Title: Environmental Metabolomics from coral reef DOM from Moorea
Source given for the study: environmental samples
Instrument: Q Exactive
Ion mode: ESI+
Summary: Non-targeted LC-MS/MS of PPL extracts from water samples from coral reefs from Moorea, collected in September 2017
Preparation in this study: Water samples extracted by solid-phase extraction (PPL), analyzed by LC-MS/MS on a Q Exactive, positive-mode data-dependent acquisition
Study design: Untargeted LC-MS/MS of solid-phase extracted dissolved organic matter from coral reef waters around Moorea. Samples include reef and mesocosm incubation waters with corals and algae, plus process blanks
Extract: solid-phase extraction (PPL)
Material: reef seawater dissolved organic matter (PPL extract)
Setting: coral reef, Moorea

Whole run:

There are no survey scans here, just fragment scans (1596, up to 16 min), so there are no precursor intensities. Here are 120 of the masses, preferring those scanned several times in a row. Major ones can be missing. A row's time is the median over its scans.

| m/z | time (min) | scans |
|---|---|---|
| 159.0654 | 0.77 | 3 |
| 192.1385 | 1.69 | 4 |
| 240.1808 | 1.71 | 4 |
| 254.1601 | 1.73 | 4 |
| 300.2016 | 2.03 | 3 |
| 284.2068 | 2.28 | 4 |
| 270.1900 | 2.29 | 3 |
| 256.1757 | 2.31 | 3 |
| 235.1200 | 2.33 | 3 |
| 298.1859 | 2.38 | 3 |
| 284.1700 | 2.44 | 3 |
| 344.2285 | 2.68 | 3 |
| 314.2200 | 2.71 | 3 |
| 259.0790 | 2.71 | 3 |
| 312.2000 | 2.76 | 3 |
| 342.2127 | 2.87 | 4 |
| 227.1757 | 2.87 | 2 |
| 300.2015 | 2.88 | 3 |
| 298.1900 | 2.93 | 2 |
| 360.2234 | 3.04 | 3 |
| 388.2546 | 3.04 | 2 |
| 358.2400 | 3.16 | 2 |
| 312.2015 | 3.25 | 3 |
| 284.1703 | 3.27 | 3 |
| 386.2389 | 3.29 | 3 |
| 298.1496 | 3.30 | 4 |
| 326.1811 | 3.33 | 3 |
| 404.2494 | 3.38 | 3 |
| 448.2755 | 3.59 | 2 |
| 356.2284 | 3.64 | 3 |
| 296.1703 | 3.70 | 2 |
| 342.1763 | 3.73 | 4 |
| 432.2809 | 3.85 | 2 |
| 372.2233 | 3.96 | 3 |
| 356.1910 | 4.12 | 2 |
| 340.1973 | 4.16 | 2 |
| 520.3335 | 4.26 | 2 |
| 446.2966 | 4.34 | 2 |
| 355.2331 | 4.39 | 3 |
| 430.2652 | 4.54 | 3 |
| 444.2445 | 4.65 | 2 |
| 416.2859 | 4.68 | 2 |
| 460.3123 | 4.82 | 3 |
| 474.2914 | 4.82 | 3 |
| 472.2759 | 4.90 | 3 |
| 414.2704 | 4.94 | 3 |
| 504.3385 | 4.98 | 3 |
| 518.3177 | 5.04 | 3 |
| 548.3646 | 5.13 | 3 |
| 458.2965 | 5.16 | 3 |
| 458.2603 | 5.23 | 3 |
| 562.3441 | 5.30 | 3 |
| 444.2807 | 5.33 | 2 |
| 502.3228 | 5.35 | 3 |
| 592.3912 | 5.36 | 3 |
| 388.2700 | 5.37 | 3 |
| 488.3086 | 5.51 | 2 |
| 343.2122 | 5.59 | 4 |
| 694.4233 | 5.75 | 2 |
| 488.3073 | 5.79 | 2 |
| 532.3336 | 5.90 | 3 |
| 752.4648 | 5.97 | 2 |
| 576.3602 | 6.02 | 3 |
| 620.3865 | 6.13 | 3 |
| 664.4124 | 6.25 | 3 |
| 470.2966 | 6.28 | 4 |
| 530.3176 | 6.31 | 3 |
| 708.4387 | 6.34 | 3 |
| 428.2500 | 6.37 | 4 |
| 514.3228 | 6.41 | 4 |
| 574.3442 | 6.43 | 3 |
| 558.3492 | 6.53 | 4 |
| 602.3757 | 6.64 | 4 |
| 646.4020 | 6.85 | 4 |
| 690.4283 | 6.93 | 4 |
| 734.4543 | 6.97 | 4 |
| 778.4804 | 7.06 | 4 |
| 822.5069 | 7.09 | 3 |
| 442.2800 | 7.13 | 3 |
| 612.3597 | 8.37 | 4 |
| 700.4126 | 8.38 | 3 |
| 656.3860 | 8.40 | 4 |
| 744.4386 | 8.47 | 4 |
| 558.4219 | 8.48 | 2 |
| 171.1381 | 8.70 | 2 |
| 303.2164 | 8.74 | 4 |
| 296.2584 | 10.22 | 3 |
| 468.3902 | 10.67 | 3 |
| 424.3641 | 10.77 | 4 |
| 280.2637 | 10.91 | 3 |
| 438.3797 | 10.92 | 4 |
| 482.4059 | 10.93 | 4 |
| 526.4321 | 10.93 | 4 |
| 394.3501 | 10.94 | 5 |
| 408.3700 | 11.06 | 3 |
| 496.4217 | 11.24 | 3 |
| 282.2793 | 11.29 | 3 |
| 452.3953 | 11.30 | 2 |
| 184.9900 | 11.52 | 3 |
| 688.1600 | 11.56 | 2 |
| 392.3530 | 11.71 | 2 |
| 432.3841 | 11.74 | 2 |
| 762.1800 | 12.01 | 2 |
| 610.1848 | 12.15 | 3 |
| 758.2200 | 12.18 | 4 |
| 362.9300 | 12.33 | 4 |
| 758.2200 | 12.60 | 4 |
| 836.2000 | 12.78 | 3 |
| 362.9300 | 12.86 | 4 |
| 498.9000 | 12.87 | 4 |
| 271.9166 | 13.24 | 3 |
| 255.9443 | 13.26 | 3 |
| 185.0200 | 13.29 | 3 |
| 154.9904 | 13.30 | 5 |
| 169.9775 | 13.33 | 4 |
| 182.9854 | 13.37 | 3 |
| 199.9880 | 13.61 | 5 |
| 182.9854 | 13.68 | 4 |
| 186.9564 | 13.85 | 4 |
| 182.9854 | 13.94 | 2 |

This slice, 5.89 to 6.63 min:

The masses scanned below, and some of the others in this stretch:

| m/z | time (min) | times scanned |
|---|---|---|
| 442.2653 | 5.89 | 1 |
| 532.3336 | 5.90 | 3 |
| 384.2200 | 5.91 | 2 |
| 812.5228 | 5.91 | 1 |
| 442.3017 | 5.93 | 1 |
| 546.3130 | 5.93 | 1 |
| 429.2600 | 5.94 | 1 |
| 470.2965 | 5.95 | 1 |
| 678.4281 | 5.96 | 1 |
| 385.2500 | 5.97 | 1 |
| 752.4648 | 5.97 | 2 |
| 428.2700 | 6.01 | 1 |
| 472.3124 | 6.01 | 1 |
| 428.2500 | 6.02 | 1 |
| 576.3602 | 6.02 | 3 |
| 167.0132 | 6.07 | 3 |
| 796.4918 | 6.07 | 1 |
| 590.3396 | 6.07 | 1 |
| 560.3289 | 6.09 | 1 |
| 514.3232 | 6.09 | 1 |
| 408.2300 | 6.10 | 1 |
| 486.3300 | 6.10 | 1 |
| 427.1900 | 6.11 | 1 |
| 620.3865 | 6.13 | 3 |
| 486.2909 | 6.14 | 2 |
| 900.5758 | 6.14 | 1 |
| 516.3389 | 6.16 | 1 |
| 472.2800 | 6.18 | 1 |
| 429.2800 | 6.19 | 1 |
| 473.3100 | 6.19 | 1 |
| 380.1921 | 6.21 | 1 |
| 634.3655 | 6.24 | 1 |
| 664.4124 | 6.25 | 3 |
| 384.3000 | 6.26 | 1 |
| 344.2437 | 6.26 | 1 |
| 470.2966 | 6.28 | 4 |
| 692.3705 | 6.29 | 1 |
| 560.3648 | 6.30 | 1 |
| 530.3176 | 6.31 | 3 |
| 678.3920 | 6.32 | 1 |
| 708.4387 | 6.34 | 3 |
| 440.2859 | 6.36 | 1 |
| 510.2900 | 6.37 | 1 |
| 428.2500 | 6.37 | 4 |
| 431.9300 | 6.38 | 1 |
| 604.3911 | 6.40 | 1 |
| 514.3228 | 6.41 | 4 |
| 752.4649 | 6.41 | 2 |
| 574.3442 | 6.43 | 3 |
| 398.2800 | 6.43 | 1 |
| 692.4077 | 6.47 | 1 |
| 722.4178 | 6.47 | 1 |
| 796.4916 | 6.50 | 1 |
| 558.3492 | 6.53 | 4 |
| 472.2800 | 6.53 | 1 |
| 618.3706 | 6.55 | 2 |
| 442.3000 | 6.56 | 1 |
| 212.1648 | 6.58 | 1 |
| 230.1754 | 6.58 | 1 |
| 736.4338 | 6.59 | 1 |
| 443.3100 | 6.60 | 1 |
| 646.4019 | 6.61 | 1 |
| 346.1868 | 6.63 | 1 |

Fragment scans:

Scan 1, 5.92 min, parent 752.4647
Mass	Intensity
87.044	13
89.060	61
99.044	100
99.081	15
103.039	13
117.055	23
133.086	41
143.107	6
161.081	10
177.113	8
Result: Likely formula C33H66O17 ([M+NH4]+, ion C33H70NO17+).
Annotated peaks:
- 161.081: C7H13O4+
- 143.107: C8H15O2+
- 117.055: C5H9O3+
- 103.039: C4H7O3+
- 99.081: C6H11O+
- 99.044: C5H7O2+
- 89.060: C4H9O2+
- 87.044: C4H7O2+

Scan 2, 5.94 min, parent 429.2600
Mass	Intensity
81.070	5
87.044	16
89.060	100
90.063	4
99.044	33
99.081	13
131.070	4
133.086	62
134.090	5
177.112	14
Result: Best ion formula, uncertain: C21H37N2O7+. The call may need more than this one scan.
Annotated peaks:
- 131.070: C6H11O3+
- 99.081: C6H11O+
- 99.044: C5H7O2+
- 89.060: C4H9O2+
- 87.044: C4H7O2+
- 81.070: C6H9+

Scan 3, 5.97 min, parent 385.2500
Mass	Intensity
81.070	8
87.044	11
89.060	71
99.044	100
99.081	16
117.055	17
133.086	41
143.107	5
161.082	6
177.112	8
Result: By mass alone: 143.107 C8H15O2+, 117.055 C5H9O3+, 99.081 C6H11O+, 99.044 C5H7O2+, 89.060 C4H9O2+, 87.044 C4H7O2+, 81.070 C6H9+. Often a marker: 89.060 (polyethylene glycol unit); isomers are possible. No formula scored well. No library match.

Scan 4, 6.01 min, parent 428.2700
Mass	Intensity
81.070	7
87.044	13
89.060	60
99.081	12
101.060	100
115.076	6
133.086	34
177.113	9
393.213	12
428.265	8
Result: By mass alone: 115.076 C6H11O2+, 101.060 C5H9O2+, 99.081 C6H11O+, 89.060 C4H9O2+, 87.044 C4H7O2+, 81.070 C6H9+. Often a marker: 89.060 (polyethylene glycol unit); isomers are possible. No formula scored well. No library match.

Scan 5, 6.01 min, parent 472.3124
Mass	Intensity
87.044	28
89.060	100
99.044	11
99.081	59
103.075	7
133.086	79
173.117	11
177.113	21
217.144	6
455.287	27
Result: Likely formula C21H42O10 ([M+NH4]+, ion C21H46NO10+). Likely class: Organooxygen compounds.
Annotated peaks:
- 455.287: C21H43O10+ loss of NH3
- 217.144: C11H21O4+
- 173.117: C9H17O3+
- 103.075: C5H11O2+
- 99.081: C6H11O+
- 99.044: C5H7O2+
- 89.060: C4H9O2+
- 87.044: C4H7O2+

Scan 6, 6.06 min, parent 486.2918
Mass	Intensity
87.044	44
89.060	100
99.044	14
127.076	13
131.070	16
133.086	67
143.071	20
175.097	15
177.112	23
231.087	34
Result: Likely formula C21H40O11 ([M+NH4]+, ion C21H44NO11+).
Annotated peaks:
- 231.087: C10H15O6+
- 175.097: C8H15O4+
- 143.071: C7H11O3+
- 131.070: C6H11O3+
- 127.076: C7H11O2+
- 99.044: C5H7O2+
- 89.060: C4H9O2+
- 87.044: C4H7O2+

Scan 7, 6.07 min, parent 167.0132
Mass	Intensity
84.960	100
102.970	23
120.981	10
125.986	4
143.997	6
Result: Likely inorganic or metal-containing ion.

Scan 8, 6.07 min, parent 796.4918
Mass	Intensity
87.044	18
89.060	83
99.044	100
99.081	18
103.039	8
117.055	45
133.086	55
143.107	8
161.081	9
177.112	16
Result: Likely formula C35H70O18 ([M+NH4]+, ion C35H74NO18+).
Annotated peaks:
- 161.081: C7H13O4+
- 143.107: C8H15O2+
- 117.055: C5H9O3+
- 103.039: C4H7O3+
- 99.081: C6H11O+
- 99.044: C5H7O2+
- 89.060: C4H9O2+
- 87.044: C4H7O2+

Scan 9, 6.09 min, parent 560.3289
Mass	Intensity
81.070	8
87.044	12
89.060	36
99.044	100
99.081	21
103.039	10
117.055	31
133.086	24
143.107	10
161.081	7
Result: Likely formula C24H46O13 ([M+NH4]+, ion C24H50NO13+). This scan alone may not settle the call.
Annotated peaks:
- 161.081: C7H13O4+
- 143.107: C8H15O2+
- 117.055: C5H9O3+
- 103.039: C4H7O3+
- 99.081: C6H11O+
- 99.044: C5H7O2+
- 89.060: C4H9O2+
- 87.044: C4H7O2+
- 81.070: C6H9+

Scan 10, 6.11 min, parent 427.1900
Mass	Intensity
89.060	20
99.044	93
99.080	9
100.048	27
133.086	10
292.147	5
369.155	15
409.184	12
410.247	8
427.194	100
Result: By mass alone: 99.080 C6H11O+, 99.044 C5H7O2+, 89.060 C4H9O2+. Often a marker: 89.060 (polyethylene glycol unit); isomers are possible. No formula scored well. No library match.

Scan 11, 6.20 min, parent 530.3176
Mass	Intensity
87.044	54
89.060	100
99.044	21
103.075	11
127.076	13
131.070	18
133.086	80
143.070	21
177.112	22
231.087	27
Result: Likely formula C23H44O12 ([M+NH4]+, ion C23H48NO12+).
Annotated peaks:
- 231.087: C10H15O6+
- 143.070: C7H11O3+
- 131.070: C6H11O3+
- 127.076: C7H11O2+
- 103.075: C5H11O2+
- 99.044: C5H7O2+
- 89.060: C4H9O2+
- 87.044: C4H7O2+

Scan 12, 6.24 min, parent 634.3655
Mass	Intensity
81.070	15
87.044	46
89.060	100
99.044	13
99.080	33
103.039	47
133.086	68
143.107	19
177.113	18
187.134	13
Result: Likely formula C27H52O15 ([M+NH4]+, ion C27H56NO15+). Likely class: Carboxylic acids and derivatives. This scan alone may not settle the call.
Annotated peaks:
- 187.134: C10H19O3+
- 143.107: C8H15O2+
- 103.039: C4H7O3+
- 99.080: C6H11O+
- 99.044: C5H7O2+
- 89.060: C4H9O2+
- 87.044: C4H7O2+
- 81.070: C6H9+
Chance of each structure for C27H52O15 [M+NH4]+:
- COC(=O)CCOCCOCCOCCOCCOCCOCCOCCOCCOCCOCCOCCC(=O)O 0.19
- COC(=O)CCOCCOCCOCCOCCOCCOCCOCCOCCOCCOCCOCC(=O)OC 0.16
- CC(=O)OCCOCCOCCOCCOCCOCCOCCOCCOCCOCCOCCOCCC(=O)O 0.05
- something else 0.60

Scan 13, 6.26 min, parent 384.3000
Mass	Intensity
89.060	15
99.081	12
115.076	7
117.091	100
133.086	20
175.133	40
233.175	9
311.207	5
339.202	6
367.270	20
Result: By mass alone: 117.091 C6H13O2+, 115.076 C6H11O2+, 99.081 C6H11O+, 89.060 C4H9O2+. Often a marker: 89.060 (polyethylene glycol unit); isomers are possible. No formula scored well. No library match.

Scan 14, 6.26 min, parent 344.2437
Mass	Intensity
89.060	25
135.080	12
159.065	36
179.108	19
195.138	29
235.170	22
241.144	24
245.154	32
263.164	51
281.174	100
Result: Likely formula C18H30O5 ([M+NH4]+, ion C18H34NO5+).
Annotated peaks:
- 281.174: C16H25O4+
- 263.164: C16H23O3+
- 245.154: C16H21O2+
- 241.144: C13H21O4+
- 235.170: C15H23O2+
- 195.138: C12H19O2+
- 179.108: C11H15O2+
- 159.065: C7H11O4+
- 135.080: C9H11O+

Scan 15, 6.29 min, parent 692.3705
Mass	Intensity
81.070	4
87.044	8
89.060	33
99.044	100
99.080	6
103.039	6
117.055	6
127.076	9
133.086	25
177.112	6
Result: Tentative formulas, best first: C29H58NO17+, score 0.57. If right, neutral C29H54O17, [M+NH4]+. Under C29H58NO17+: assigned ions: 127.076 C7H11O2+, 117.055 C5H9O3+, 103.039 C4H7O3+, 99.080 C6H11O+, 99.044 C5H7O2+, 89.060 C4H9O2+, 87.044 C4H7O2+, 81.070 C6H9+. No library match.

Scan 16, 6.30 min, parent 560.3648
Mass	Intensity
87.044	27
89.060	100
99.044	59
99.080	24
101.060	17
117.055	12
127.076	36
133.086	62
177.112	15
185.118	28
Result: Best ion formula, uncertain: C25H54NO12+.
Annotated peaks:
- 185.118: C10H17O3+
- 127.076: C7H11O2+
- 117.055: C5H9O3+
- 101.060: C5H9O2+
- 99.080: C6H11O+
- 99.044: C5H7O2+
- 89.060: C4H9O2+
- 87.044: C4H7O2+

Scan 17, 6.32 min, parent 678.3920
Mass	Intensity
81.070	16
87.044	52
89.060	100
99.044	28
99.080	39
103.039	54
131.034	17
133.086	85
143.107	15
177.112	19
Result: Likely formula C29H56O16 ([M+NH4]+, ion C29H60NO16+). Likely class: Carboxylic acids and derivatives. This scan alone may not settle the call.
Annotated peaks:
- 143.107: C8H15O2+
- 131.034: C5H7O4+
- 103.039: C4H7O3+
- 99.080: C6H11O+
- 99.044: C5H7O2+
- 89.060: C4H9O2+
- 87.044: C4H7O2+
- 81.070: C6H9+
Chance of each structure for C29H56O16 [M+NH4]+:
- COC(=O)CCOCCOCCOCCOCCOCCOCCOCCOCCOCCOCCOCCOCC(=O)OC 0.30
- COC(=O)CCOCCOCCOCCOCCOCCOCCOCCOCCOCCOCCOCCOCCC(=O)O 0.21
- CC(=O)OCCOCCOCCOCCOCCOCCOCCOCCOCCOCCOCCOCCOCCC(=O)O 0.06
- COC(=O)COCCOCCOCCOCCOCCOCCOCCOCCOCCOCCOCCOCCOC(C)=O 0.03
- something else 0.40

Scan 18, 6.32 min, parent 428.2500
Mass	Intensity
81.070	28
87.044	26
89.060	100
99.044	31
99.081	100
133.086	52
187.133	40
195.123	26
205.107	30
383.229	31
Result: Likely formula C18H34O10 ([M+NH4]+, ion C18H38NO10+).
Annotated peaks:
- 205.107: C9H17O5+
- 195.123: C8H19O5+
- 187.133: C10H19O3+
- 99.081: C6H11O+
- 99.044: C5H7O2+
- 89.060: C4H9O2+
- 87.044: C4H7O2+
- 81.070: C6H9+

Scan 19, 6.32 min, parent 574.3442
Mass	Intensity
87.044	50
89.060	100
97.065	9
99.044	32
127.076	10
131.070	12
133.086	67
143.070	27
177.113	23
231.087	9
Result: Likely formula C25H48O13 ([M+NH4]+, ion C25H52NO13+).
Annotated peaks:
- 231.087: C10H15O6+
- 143.070: C7H11O3+
- 131.070: C6H11O3+
- 127.076: C7H11O2+
- 99.044: C5H7O2+
- 97.065: C6H9O+
- 89.060: C4H9O2+
- 87.044: C4H7O2+

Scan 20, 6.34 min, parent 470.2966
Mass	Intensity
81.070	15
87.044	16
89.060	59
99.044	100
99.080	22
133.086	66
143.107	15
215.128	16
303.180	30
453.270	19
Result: Likely formula C21H40O10 ([M+NH4]+, ion C21H44NO10+).
Annotated peaks:
- 453.270: C21H41O10+ loss of NH3
- 215.128: C11H19O4+
- 143.107: C8H15O2+
- 99.080: C6H11O+
- 99.044: C5H7O2+
- 89.060: C4H9O2+
- 87.044: C4H7O2+
- 81.070: C6H9+

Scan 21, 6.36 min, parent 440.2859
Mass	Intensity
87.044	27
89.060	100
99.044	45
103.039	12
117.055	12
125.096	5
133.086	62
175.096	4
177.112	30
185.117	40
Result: Likely formula C20H38O9 ([M+NH4]+, ion C20H42NO9+).
Annotated peaks:
- 185.117: C10H17O3+
- 175.096: C8H15O4+
- 125.096: C8H13O+
- 117.055: C5H9O3+
- 103.039: C4H7O3+
- 99.044: C5H7O2+
- 89.060: C4H9O2+
- 87.044: C4H7O2+

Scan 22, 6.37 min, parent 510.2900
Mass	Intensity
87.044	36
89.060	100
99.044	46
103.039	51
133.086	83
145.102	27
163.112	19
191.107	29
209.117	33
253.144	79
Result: By mass alone: 163.112 C11H15O+, 145.102 C11H13+, 103.039 C4H7O3+, 99.044 C5H7O2+, 89.060 C4H9O2+, 87.044 C4H7O2+. Often a marker: 89.060 (polyethylene glycol unit); isomers are possible. Tentative formulas, best first: C27H44NO6S+, score 0.41. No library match.

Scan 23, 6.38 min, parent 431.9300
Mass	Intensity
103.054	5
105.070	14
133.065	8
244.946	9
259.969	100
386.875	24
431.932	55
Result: Likely inorganic or metal-containing ion.

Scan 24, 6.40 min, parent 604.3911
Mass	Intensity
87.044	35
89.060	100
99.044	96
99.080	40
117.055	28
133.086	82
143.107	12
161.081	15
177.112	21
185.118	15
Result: Best ion formula, uncertain: C27H58NO13+.
Annotated peaks:
- 185.118: C10H17O3+
- 161.081: C7H13O4+
- 143.107: C8H15O2+
- 117.055: C5H9O3+
- 99.080: C6H11O+
- 99.044: C5H7O2+
- 89.060: C4H9O2+
- 87.044: C4H7O2+
Chance of each structure for C27H54O13 [M+NH4]+:
- CC(C)(C)OC(=O)CCOCCOCCOCCOCCOCCOCCOCCOCCOCCOCCO 0.38
- C=CCOCCOCCOCCOCCOCCOCCOCCOCCOCCOCCOCCOCCO 0.05
- something else 0.57

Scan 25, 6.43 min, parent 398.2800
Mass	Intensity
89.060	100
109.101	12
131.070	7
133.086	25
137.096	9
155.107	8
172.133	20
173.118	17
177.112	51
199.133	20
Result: By mass alone: 173.118 C9H17O3+, 172.133 C9H18NO2+, 155.107 C9H15O2+, 137.096 C9H13O+, 131.070 C6H11O3+, 109.101 C8H13+, 89.060 C4H9O2+. Often a marker: 89.060 (polyethylene glycol unit); isomers are possible. No formula scored well. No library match.

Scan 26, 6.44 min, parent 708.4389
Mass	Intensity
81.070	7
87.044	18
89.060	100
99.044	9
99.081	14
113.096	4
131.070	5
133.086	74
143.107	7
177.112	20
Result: Likely formula C31H62O16 ([M+NH4]+, ion C31H66NO16+).
Annotated peaks:
- 143.107: C8H15O2+
- 131.070: C6H11O3+
- 113.096: C7H13O+
- 99.081: C6H11O+
- 99.044: C5H7O2+
- 89.060: C4H9O2+
- 87.044: C4H7O2+
- 81.070: C6H9+

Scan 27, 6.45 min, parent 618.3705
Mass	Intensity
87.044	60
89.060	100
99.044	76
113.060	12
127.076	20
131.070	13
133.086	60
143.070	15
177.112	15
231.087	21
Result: Likely formula C27H52O14 ([M+NH4]+, ion C27H56NO14+).
Annotated peaks:
- 231.087: C10H15O6+
- 143.070: C7H11O3+
- 131.070: C6H11O3+
- 127.076: C7H11O2+
- 113.060: C6H9O2+
- 99.044: C5H7O2+
- 89.060: C4H9O2+
- 87.044: C4H7O2+

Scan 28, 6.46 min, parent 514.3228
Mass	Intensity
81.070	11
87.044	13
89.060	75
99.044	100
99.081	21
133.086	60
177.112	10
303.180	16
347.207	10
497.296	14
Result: Likely formula C23H44O11 ([M+NH4]+, ion C23H48NO11+).
Annotated peaks:
- 497.296: C23H45O11+ loss of NH3
- 99.081: C6H11O+
- 99.044: C5H7O2+
- 89.060: C4H9O2+
- 87.044: C4H7O2+
- 81.070: C6H9+

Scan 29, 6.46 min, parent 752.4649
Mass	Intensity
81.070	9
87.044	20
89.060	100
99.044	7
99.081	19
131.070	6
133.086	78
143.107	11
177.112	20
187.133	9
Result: Likely formula C33H66O17 ([M+NH4]+, ion C33H70NO17+).
Annotated peaks:
- 187.133: C10H19O3+
- 143.107: C8H15O2+
- 131.070: C6H11O3+
- 99.081: C6H11O+
- 99.044: C5H7O2+
- 89.060: C4H9O2+
- 87.044: C4H7O2+
- 81.070: C6H9+

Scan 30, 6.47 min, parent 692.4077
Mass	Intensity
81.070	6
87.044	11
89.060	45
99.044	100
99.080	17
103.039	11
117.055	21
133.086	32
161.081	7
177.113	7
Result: Likely formula C30H58O16 ([M+NH4]+, ion C30H62NO16+). This scan alone may not settle the call.
Annotated peaks:
- 161.081: C7H13O4+
- 117.055: C5H9O3+
- 103.039: C4H7O3+
- 99.080: C6H11O+
- 99.044: C5H7O2+
- 89.060: C4H9O2+
- 87.044: C4H7O2+
- 81.070: C6H9+
Chance of each structure for C30H58O16 [M+NH4]+:
- CCOC(=O)CCOCCOCCOCCOCCOCCOCCOCCOCCOCCOCCOCCOCC(=O)OC 0.22
- COC(=O)CCOCCOCCOCCOCCOCCOCCOCCOCCOCCOCCOCCOCCC(=O)OC 0.05
- CCOC(=O)CCOCCOCCOCCOCCOCCOCCOCCOCCOCCOCCOCCOCCC(=O)O 0.03
- COC(=O)COCCOCCOCCOCCOCCOCCOCCOCCOCCOCCOCCOCCOCC1CO1 (in silico) 0.03
- something else 0.67

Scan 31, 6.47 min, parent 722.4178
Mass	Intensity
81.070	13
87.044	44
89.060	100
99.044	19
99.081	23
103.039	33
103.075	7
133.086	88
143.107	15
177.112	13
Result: Likely formula C31H60O17 ([M+NH4]+, ion C31H64NO17+). Likely class: Carboxylic acids and derivatives. This scan alone may not settle the call.
Annotated peaks:
- 143.107: C8H15O2+
- 103.075: C5H11O2+
- 103.039: C4H7O3+
- 99.081: C6H11O+
- 99.044: C5H7O2+
- 89.060: C4H9O2+
- 87.044: C4H7O2+
- 81.070: C6H9+
Chance of each structure for C31H60O17 [M+NH4]+:
- COC(=O)CCOCCOCCOCCOCCOCCOCCOCCOCCOCCOCCOCCOCCOCC(=O)OC 0.20
- COC(=O)CCOCCOCCOCCOCCOCCOCCOCCOCCOCCOCCOCCOCCOCCC(=O)O 0.16
- something else 0.64

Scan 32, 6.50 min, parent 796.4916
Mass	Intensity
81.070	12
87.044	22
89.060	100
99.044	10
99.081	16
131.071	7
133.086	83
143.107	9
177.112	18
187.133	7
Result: Best ion formula, uncertain: C35H74NO18+.
Annotated peaks:
- 187.133: C10H19O3+
- 143.107: C8H15O2+
- 131.071: C6H11O3+
- 99.081: C6H11O+
- 99.044: C5H7O2+
- 89.060: C4H9O2+
- 87.044: C4H7O2+
- 81.070: C6H9+

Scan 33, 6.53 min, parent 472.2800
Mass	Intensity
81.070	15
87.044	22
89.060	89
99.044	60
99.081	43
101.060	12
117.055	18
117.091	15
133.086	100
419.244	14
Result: By mass alone: 117.091 C6H13O2+, 117.055 C5H9O3+, 101.060 C5H9O2+, 99.081 C6H11O+, 99.044 C5H7O2+, 89.060 C4H9O2+, 87.044 C4H7O2+, 81.070 C6H9+. Often a marker: 89.060 (polyethylene glycol unit); isomers are possible. No formula scored well. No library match.

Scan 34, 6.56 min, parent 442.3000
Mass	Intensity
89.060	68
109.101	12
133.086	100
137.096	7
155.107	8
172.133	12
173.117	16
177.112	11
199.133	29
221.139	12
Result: By mass alone: 173.117 C9H17O3+, 172.133 C9H18NO2+, 155.107 C9H15O2+, 137.096 C9H13O+, 109.101 C8H13+, 89.060 C4H9O2+. Often a marker: 89.060 (polyethylene glycol unit); isomers are possible. Tentative formulas, best first: C20H44NO9+, score 0.36. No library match.

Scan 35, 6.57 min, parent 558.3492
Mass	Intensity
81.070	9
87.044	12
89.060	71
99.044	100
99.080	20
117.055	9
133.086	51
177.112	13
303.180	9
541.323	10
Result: Likely formula C25H48O12 ([M+NH4]+, ion C25H52NO12+).
Annotated peaks:
- 541.323: C25H49O12+ loss of NH3
- 303.180: C15H27O6+
- 117.055: C5H9O3+
- 99.080: C6H11O+
- 99.044: C5H7O2+
- 89.060: C4H9O2+
- 87.044: C4H7O2+
- 81.070: C6H9+

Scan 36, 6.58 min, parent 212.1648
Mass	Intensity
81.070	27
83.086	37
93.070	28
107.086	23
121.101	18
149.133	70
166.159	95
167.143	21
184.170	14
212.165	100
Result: Composition C12H22NO2+; not identified further.
Annotated peaks:
- 212.165: C12H22NO2+ (precursor)
- 184.170: C11H22NO+ loss of CO
- 167.143: C11H19O+ loss of CH3NO
- 166.159: C11H20N+ loss of CH2O2
- 149.133: C11H17+ loss of CH5NO2
- 121.101: C9H13+ loss of C3H9NO2
- 107.086: C8H11+
- 93.070: C7H9+
- 83.086: C6H11+
- 81.070: C6H9+

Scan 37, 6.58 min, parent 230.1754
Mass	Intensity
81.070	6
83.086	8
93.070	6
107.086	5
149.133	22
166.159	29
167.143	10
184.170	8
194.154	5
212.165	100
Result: Likely formula C12H23NO3 ([M+H]+, ion C12H24NO3+). Likely class: Fatty Acyls.
Annotated peaks:
- 212.165: C12H22NO2+ loss of H2O
- 194.154: C12H20NO+ loss of 2 H2O
- 184.170: C11H22NO+ loss of CH2O2
- 167.143: C11H19O+ loss of CH5NO2
- 166.159: C11H20N+ loss of CH2O2 + H2O
- 149.133: C11H17+
- 107.086: C8H11+
- 93.070: C7H9+
- 83.086: C6H11+
- 81.070: C6H9+
Chance of each structure for C12H23NO3 [M+H]+:
- 12-amino-12-oxododecanoic acid, NC(=O)CCCCCCCCCCC(=O)O (in silico) 0.21
- something else 0.79

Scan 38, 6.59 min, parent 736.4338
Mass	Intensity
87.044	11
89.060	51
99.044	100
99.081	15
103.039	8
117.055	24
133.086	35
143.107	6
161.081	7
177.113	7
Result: Best ion formula, uncertain: C32H66NO17+. This scan alone may not settle the call.
Annotated peaks:
- 161.081: C7H13O4+
- 143.107: C8H15O2+
- 117.055: C5H9O3+
- 103.039: C4H7O3+
- 99.081: C6H11O+
- 99.044: C5H7O2+
- 89.060: C4H9O2+
- 87.044: C4H7O2+
Chance of each structure for C32H62O17 [M+NH4]+:
- CCOC(=O)CCOCCOCCOCCOCCOCCOCCOCCOCCOCCOCCOCCOCCOCC(=O)OC 0.10
- COC(=O)CCOCCOCCOCCOCCOCCOCCOCCOCCOCCOCCOCCOCCOCCC(=O)OC 0.09
- something else 0.81

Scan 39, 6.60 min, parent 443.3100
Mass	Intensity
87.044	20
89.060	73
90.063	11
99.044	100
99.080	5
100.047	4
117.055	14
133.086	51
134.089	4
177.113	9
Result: By mass alone: 117.055 C5H9O3+, 99.044 C5H7O2+, 89.060 C4H9O2+, 87.044 C4H7O2+. Often a marker: 89.060 (polyethylene glycol unit); isomers are possible. No formula scored well. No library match.

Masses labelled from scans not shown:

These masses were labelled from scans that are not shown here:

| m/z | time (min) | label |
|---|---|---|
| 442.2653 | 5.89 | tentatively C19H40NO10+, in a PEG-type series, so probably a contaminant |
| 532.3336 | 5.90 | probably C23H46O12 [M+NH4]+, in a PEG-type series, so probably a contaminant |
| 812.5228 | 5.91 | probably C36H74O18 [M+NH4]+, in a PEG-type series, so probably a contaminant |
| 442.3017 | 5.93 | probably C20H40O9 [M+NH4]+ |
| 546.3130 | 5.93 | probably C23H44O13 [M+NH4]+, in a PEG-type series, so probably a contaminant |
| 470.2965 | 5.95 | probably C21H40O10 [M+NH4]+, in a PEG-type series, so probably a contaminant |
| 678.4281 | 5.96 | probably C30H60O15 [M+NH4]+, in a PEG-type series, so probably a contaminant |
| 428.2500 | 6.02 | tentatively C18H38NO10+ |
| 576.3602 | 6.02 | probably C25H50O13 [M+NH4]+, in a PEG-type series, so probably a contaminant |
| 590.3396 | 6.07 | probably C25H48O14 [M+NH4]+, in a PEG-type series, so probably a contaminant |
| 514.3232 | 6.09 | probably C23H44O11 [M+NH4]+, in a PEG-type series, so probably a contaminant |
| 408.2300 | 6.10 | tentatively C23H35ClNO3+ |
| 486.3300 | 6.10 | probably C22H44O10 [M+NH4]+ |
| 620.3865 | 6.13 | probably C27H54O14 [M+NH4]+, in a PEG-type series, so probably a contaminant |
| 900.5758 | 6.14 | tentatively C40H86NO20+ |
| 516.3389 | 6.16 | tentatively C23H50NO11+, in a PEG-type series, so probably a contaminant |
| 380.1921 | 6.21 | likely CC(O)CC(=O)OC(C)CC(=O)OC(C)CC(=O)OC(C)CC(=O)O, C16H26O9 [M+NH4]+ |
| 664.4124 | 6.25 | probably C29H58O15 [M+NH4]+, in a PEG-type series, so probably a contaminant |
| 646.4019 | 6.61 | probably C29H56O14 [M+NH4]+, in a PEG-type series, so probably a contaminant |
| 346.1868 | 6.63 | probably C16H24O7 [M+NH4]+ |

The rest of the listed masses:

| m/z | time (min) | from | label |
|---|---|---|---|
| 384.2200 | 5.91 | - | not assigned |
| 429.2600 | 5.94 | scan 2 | tentatively C21H37N2O7+ |
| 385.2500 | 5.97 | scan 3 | not assigned |
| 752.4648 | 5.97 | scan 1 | probably C33H66O17 [M+NH4]+, in a PEG-type series, so probably a contaminant |
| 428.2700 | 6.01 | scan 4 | not assigned |
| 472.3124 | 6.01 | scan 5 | probably C21H42O10 [M+NH4]+, in a PEG-type series, so probably a contaminant |
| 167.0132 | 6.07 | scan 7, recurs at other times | probably an inorganic or metal-containing ion (perhaps background, or a peak's tail) |
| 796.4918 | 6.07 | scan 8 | probably C35H70O18 [M+NH4]+, in a PEG-type series, so probably a contaminant |
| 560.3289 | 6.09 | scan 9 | probably C24H46O13 [M+NH4]+ |
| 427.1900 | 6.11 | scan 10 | not assigned |
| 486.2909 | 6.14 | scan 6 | probably C21H40O11 [M+NH4]+, in a PEG-type series, so probably a contaminant |
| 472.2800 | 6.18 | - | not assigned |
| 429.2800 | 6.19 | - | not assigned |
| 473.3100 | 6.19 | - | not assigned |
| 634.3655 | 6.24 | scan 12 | probably C27H52O15 [M+NH4]+, in a PEG-type series, so probably a contaminant |
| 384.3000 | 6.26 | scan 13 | not assigned |
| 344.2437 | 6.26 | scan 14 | probably C18H30O5 [M+NH4]+ |
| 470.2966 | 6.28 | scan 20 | probably C21H40O10 [M+NH4]+, in a PEG-type series, so probably a contaminant |
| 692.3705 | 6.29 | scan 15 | not assigned |
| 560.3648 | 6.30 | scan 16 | tentatively C25H54NO12+, in a PEG-type series, so probably a contaminant |
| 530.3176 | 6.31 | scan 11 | probably C23H44O12 [M+NH4]+, in a PEG-type series, so probably a contaminant |
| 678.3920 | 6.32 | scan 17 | probably C29H56O16 [M+NH4]+, in a PEG-type series, so probably a contaminant |
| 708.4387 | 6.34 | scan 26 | probably C31H62O16 [M+NH4]+, in a PEG-type series, so probably a contaminant |
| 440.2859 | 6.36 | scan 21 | probably C20H38O9 [M+NH4]+ |
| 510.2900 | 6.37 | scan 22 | not assigned |
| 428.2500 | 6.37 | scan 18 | probably C18H34O10 [M+NH4]+ |
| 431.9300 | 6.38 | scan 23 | probably an inorganic or metal-containing ion |
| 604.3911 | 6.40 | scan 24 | tentatively C27H58NO13+, in a PEG-type series, so probably a contaminant |
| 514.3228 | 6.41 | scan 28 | probably C23H44O11 [M+NH4]+, in a PEG-type series, so probably a contaminant |
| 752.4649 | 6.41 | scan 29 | probably C33H66O17 [M+NH4]+, in a PEG-type series, so probably a contaminant |
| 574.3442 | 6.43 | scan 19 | probably C25H48O13 [M+NH4]+, in a PEG-type series, so probably a contaminant |
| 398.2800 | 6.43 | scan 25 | not assigned |
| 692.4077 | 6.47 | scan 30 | probably C30H58O16 [M+NH4]+ |
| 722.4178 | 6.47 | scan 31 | probably C31H60O17 [M+NH4]+, in a PEG-type series, so probably a contaminant |
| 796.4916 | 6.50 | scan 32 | tentatively C35H74NO18+, in a PEG-type series, so probably a contaminant |
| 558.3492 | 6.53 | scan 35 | probably C25H48O12 [M+NH4]+, in a PEG-type series, so probably a contaminant |
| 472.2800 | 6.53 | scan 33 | not assigned |
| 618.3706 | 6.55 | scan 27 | probably C27H52O14 [M+NH4]+, in a PEG-type series, so probably a contaminant |
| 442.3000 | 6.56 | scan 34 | not assigned |
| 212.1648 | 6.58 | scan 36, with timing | probably [M+H-H2O]+ of the molecule that gives 230.1754 (C12H23NO3) |
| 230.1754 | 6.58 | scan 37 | probably C12H23NO3 [M+H]+ |
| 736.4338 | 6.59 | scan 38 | tentatively C32H66NO17+ |
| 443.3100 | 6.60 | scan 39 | not assigned |

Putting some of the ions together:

- At 6.58 min, 2 masses probably come from one molecule, C12H23NO3: 230.1754 [M+H]+ and 212.1648 [M+H-H2O]+.